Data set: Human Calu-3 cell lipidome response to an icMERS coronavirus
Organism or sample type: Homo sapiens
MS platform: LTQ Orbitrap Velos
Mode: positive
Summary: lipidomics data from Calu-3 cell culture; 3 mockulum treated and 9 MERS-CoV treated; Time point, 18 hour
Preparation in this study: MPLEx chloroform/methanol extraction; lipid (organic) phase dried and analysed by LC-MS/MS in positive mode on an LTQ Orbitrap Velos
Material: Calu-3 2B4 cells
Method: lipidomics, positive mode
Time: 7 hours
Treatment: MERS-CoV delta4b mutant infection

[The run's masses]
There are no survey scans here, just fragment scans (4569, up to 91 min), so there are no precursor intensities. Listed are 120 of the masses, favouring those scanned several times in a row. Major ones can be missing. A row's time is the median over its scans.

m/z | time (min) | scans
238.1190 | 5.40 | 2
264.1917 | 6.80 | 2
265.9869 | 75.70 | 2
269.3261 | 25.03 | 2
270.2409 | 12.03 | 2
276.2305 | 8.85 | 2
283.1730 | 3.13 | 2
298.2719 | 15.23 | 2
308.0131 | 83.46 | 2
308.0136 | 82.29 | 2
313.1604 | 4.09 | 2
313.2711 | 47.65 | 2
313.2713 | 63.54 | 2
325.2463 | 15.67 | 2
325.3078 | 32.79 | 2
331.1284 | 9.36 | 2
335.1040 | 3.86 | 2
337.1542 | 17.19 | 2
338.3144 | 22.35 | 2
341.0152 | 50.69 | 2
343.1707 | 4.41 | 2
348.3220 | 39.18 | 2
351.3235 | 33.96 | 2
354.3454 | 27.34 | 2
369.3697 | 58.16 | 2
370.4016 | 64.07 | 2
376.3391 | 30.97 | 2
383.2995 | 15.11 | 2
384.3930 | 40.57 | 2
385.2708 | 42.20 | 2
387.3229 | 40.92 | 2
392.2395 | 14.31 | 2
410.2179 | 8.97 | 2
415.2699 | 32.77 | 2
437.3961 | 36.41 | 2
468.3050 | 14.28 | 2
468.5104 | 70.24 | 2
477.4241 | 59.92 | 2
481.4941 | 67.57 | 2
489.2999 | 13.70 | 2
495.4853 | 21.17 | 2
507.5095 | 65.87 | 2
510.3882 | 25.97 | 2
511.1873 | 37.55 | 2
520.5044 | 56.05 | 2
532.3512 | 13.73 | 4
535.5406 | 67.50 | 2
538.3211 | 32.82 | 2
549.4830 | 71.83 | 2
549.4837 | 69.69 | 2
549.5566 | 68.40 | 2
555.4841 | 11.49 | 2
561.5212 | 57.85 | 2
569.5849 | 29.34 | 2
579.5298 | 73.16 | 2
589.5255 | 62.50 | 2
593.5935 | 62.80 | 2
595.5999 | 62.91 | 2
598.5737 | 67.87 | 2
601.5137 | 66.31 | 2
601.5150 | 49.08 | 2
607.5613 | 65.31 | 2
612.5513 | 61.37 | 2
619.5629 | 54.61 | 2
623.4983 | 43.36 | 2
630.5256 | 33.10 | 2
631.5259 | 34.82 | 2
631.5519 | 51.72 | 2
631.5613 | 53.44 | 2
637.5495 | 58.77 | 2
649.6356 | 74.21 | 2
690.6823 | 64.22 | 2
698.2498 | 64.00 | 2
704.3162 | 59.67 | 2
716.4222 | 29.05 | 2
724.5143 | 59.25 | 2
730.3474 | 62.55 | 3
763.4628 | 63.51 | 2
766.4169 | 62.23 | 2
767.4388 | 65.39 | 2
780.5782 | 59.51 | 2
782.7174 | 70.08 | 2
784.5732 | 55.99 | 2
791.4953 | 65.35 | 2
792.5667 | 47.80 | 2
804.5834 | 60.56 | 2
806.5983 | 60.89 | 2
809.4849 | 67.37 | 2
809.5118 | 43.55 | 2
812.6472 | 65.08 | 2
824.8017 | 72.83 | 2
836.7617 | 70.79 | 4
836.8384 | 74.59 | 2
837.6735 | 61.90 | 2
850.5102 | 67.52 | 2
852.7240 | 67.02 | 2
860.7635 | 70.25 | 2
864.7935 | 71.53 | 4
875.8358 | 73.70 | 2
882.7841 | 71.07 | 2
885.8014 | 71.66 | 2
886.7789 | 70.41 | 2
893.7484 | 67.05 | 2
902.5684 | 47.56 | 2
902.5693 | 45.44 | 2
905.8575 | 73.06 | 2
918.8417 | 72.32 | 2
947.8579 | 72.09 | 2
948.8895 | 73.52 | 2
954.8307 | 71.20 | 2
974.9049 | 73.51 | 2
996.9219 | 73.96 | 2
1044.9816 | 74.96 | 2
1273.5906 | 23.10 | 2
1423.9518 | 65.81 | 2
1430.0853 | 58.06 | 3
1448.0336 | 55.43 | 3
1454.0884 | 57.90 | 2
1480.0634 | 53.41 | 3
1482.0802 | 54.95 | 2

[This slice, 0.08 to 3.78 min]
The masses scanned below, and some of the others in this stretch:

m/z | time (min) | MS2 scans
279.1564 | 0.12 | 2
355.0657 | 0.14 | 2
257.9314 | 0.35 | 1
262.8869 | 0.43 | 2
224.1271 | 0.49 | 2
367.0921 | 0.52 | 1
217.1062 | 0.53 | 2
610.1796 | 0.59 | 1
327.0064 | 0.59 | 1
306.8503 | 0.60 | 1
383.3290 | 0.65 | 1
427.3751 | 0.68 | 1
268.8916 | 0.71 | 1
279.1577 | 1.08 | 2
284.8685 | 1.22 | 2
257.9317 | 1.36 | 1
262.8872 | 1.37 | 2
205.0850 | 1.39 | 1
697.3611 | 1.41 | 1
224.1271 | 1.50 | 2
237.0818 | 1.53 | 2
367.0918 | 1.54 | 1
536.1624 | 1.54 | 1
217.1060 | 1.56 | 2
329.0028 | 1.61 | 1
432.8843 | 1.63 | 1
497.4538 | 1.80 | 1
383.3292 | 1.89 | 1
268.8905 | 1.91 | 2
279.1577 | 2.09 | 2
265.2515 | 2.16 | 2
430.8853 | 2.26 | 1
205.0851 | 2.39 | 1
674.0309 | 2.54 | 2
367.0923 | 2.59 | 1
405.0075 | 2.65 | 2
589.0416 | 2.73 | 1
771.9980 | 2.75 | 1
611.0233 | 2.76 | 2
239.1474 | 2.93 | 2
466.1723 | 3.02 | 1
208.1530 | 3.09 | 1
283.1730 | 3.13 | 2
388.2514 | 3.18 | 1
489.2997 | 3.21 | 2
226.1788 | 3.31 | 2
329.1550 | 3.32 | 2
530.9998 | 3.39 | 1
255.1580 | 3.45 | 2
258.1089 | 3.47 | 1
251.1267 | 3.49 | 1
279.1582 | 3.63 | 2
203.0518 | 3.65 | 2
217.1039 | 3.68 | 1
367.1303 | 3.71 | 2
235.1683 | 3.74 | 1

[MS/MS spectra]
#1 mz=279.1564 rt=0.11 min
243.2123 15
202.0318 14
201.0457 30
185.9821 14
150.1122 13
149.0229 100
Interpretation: Ion formula probably C16H23O4+. Class: Benzene and substituted derivatives.
Peak formulas, by exact mass:
- 149.0229: C8H5O3+
Structure candidates for C16H22O4 [M+H]+, most likely first:
- Octyl hydrogen phthalate, CCCCCCCCOC(=O)c1ccccc1C(=O)O: 0.15
- other: 0.85

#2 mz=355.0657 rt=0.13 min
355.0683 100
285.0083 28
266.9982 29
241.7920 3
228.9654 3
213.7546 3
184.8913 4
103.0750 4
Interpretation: Reads as siloxane background ion.

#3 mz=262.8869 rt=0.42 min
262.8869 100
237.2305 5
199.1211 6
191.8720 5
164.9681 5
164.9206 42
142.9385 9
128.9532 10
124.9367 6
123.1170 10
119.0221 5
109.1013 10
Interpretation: Reads as inorganic or metal-containing ion.

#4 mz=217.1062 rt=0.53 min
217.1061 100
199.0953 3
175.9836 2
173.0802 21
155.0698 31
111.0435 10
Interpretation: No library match. Candidate ion formulas, none certain: C10H17O5+, score 0.81. Top candidate: [M+H]+ of C10H16O5. Assuming C10H17O5+: assigned ions: 199.0953 C10H15O4+, 173.0802 C8H13O4+, 155.0698 C8H11O3+, 111.0435 C6H7O2+.

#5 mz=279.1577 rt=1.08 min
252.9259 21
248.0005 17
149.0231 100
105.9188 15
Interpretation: Likely formula C16H22O4 ([M+H]+, ion C16H23O4+). Class: Benzene and substituted derivatives.
Peak formulas, by exact mass:
- 149.0231: C8H5O3+
Structure candidates for C16H22O4 [M+H]+, most likely first:
- Diisobutyl phthalate, CC(C)COC(=O)c1ccccc1C(=O)OCC(C)C: 0.27
- Dibutyl phthalate, CCCCOC(=O)c1ccccc1C(=O)OCCCC: 0.04
- Octyl hydrogen phthalate, CCCCCCCCOC(=O)c1ccccc1C(=O)O: 0.04
- other: 0.65

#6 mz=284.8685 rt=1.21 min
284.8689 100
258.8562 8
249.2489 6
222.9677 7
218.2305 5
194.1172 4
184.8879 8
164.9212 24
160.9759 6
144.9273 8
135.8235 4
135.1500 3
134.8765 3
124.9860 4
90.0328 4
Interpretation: Reads as inorganic or metal-containing ion.

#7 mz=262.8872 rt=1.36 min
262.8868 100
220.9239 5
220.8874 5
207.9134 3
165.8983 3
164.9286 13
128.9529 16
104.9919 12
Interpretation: Reads as inorganic or metal-containing ion.

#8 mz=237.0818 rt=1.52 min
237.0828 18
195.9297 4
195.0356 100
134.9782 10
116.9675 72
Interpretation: Reads as inorganic or metal-containing ion.

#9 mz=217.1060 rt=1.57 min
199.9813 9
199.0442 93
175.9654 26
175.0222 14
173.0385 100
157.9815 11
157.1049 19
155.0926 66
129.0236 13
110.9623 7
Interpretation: Ion formula probably C10H17O5+. A better scan would help confirm this. Some main peaks are unassigned, so the spectrum may be mixed.

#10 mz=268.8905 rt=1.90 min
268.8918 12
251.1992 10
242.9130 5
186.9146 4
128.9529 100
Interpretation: Reads as inorganic or metal-containing ion.

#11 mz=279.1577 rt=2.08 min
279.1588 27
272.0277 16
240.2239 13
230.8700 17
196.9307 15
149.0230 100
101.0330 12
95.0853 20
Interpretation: Likely formula C16H22O4 ([M+H]+, ion C16H23O4+). Class: Benzene and substituted derivatives.
Peak formulas, by exact mass:
- 95.0853: C7H11+
- 149.0230: C8H5O3+
- 279.1588: C16H23O4+ (precursor)
Structure candidates for C16H22O4 [M+H]+, most likely first:
- Dibutyl phthalate, CCCCOC(=O)c1ccccc1C(=O)OCCCC: 0.30
- other: 0.70

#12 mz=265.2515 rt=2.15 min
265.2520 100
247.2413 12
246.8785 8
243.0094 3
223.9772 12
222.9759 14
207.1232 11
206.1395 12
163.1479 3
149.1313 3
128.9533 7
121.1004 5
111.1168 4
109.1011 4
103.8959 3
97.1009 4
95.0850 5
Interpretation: Ion formula C18H33O+; adduct and structure open.

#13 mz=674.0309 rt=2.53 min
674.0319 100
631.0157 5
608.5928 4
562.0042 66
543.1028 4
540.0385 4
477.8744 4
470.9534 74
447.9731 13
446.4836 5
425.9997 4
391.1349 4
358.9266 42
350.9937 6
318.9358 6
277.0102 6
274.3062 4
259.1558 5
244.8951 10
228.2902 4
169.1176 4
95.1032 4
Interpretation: Reads as inorganic or metal-containing ion.

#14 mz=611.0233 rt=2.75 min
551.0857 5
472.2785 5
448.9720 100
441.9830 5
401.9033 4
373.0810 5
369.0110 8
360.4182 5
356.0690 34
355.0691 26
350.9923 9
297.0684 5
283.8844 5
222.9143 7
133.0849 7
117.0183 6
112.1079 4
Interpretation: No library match. Formula: undetermined. Losses from the precursor: C6H10O5 to 448.9720. Low-mass fragments fit 117.0183 C4H5O4+.

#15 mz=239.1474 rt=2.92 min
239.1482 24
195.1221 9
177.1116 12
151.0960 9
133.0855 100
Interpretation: Tentatively pentaethylene glycol, OCCOCCOCCOCCOCCO (C10H22O6, [M+H]+). Class: Organooxygen compounds.
Peak formulas, by exact mass:
- 133.0855: C6H13O3+
- 151.0960: C6H15O4+ (C4H8O2 lost)
- 177.1116: C8H17O4+ (C2H6O2 lost)
- 195.1221: C8H19O5+ (C2H4O lost)
- 239.1482: C10H23O6+ (precursor)
Structure candidates for C10H22O6 [M+H]+, most likely first:
- pentaethylene glycol, OCCOCCOCCOCCOCCO: 0.68
- other: 0.32

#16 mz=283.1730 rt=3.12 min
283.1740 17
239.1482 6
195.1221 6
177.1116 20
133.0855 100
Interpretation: Hexaethylene glycol, OCCOCCOCCOCCOCCOCCO; C12H26O7, [M+H]+. No standard was run. Class: Organooxygen compounds.
Peak formulas, by exact mass:
- 133.0855: C6H13O3+ (piece *CCOCCOCCO)
- 177.1116: C8H17O4+ (piece *CCOCCOCCOCCO)
- 195.1221: C8H19O5+ (piece *OCCOCCOCCOCCO)
- 239.1482: C10H23O6+ (C2H4O lost)
- 283.1740: C12H27O7+ (precursor)
Structure candidates for C12H26O7 [M+H]+, most likely first:
- Hexaethylene glycol, OCCOCCOCCOCCOCCOCCO: 0.96
- other: 0.04

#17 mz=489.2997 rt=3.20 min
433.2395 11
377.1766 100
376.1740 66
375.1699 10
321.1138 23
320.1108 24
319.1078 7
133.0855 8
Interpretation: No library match. Formula: undetermined. Losses from the precursor: C4H8 to 433.2395. Low-mass fragments fit 133.0855 C6H13O3+.

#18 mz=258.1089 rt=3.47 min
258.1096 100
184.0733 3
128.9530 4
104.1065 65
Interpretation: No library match. Candidate ion formulas, none certain: C8H21NO6P+, score 0.61. Assuming C8H21NO6P+: fragments: 184.0733 C5H15NO4P+, 104.1065 C5H14NO+.

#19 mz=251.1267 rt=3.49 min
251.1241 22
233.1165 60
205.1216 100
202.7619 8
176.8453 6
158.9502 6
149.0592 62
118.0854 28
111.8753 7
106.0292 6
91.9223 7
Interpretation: Ion formula probably C14H19O4+. Another ion of the same compound would help confirm this.
Peak formulas, by exact mass:
- 149.0592: C9H9O2+
- 205.1216: C13H17O2+ (CH2O2 lost)
- 233.1165: C14H17O3+ (H2O lost)
- 251.1241: C14H19O4+ (precursor)

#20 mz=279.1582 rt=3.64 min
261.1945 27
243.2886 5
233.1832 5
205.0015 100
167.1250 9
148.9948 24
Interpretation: Ion formula probably C16H23O4+. A better scan would help confirm this. Some main peaks are unassigned, so the spectrum may be mixed.

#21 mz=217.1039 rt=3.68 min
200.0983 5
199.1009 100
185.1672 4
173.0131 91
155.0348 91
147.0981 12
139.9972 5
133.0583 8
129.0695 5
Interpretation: Ion formula probably C9H14N4NaO+. A better scan would help confirm this. Some main peaks are unassigned, so the spectrum may be mixed.

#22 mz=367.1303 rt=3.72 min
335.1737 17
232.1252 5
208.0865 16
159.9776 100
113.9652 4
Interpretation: Ion formula C17H23N2O5S+; adduct and structure open. A better scan would help confirm this. Some main peaks are unassigned, so the spectrum may be mixed.

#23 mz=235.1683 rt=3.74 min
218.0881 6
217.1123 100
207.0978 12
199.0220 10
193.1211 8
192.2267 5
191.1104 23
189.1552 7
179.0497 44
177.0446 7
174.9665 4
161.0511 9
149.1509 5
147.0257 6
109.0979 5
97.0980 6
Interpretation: Ion formula probably C15H23O2+. A better scan would help confirm this. Some main peaks are unassigned, so the spectrum may be mixed.

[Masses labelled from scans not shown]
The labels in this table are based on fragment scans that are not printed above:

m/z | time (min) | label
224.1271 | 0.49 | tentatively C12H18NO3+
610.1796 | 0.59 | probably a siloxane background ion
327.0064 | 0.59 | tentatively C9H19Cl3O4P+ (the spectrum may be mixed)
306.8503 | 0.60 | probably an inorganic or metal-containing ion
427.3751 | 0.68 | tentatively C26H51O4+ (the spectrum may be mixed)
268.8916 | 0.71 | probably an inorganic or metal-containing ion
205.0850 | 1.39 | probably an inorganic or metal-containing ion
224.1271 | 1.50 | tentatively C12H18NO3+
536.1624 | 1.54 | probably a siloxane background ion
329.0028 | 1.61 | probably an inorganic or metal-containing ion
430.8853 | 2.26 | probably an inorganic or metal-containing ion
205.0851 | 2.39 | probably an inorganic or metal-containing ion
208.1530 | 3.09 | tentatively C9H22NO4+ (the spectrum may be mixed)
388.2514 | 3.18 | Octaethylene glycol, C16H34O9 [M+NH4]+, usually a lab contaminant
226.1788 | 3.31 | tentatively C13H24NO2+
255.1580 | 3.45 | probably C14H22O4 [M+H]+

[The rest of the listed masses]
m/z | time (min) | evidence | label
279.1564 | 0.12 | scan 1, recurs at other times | tentatively C16H23O4+ (perhaps background, or a peak's tail)
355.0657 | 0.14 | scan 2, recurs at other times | probably a siloxane background ion (perhaps background, or a peak's tail)
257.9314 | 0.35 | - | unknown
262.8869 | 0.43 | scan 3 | probably an inorganic or metal-containing ion
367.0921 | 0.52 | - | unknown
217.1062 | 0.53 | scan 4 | unknown
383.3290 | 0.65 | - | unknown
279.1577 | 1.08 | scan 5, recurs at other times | probably C16H22O4 [M+H]+ (perhaps background, or a peak's tail)
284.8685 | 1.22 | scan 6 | probably an inorganic or metal-containing ion
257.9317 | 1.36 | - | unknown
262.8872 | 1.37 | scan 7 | probably an inorganic or metal-containing ion
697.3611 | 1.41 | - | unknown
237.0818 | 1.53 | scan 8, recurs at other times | probably an inorganic or metal-containing ion (perhaps background, or a peak's tail)
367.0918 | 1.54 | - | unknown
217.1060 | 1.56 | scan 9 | tentatively C10H17O5+ (the spectrum may be mixed)
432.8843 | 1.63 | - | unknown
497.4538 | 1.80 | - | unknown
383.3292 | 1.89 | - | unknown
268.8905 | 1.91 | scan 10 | probably an inorganic or metal-containing ion
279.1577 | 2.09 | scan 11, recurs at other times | probably C16H22O4 [M+H]+ (perhaps background, or a peak's tail)
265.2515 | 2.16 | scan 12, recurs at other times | probably C18H33O+ (perhaps background, or a peak's tail)
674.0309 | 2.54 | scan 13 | probably an inorganic or metal-containing ion
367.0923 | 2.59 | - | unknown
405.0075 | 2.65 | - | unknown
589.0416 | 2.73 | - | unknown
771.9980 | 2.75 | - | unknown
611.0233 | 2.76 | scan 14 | unknown
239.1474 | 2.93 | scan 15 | tentatively pentaethylene glycol, C10H22O6 [M+H]+, usually a lab contaminant
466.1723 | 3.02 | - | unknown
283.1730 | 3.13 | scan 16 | Hexaethylene glycol, C12H26O7 [M+H]+, usually a lab contaminant
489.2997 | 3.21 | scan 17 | unknown
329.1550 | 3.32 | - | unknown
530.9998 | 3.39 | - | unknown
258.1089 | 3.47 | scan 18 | unknown
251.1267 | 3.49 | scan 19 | tentatively C14H19O4+
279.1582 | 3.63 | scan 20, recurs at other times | tentatively C16H23O4+ (the spectrum may be mixed) (perhaps background, or a peak's tail)
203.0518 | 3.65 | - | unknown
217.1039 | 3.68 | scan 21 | tentatively C9H14N4NaO+ (the spectrum may be mixed)
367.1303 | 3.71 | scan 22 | probably C17H23N2O5S+ (the spectrum may be mixed)
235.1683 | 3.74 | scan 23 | tentatively C15H23O2+ (the spectrum may be mixed)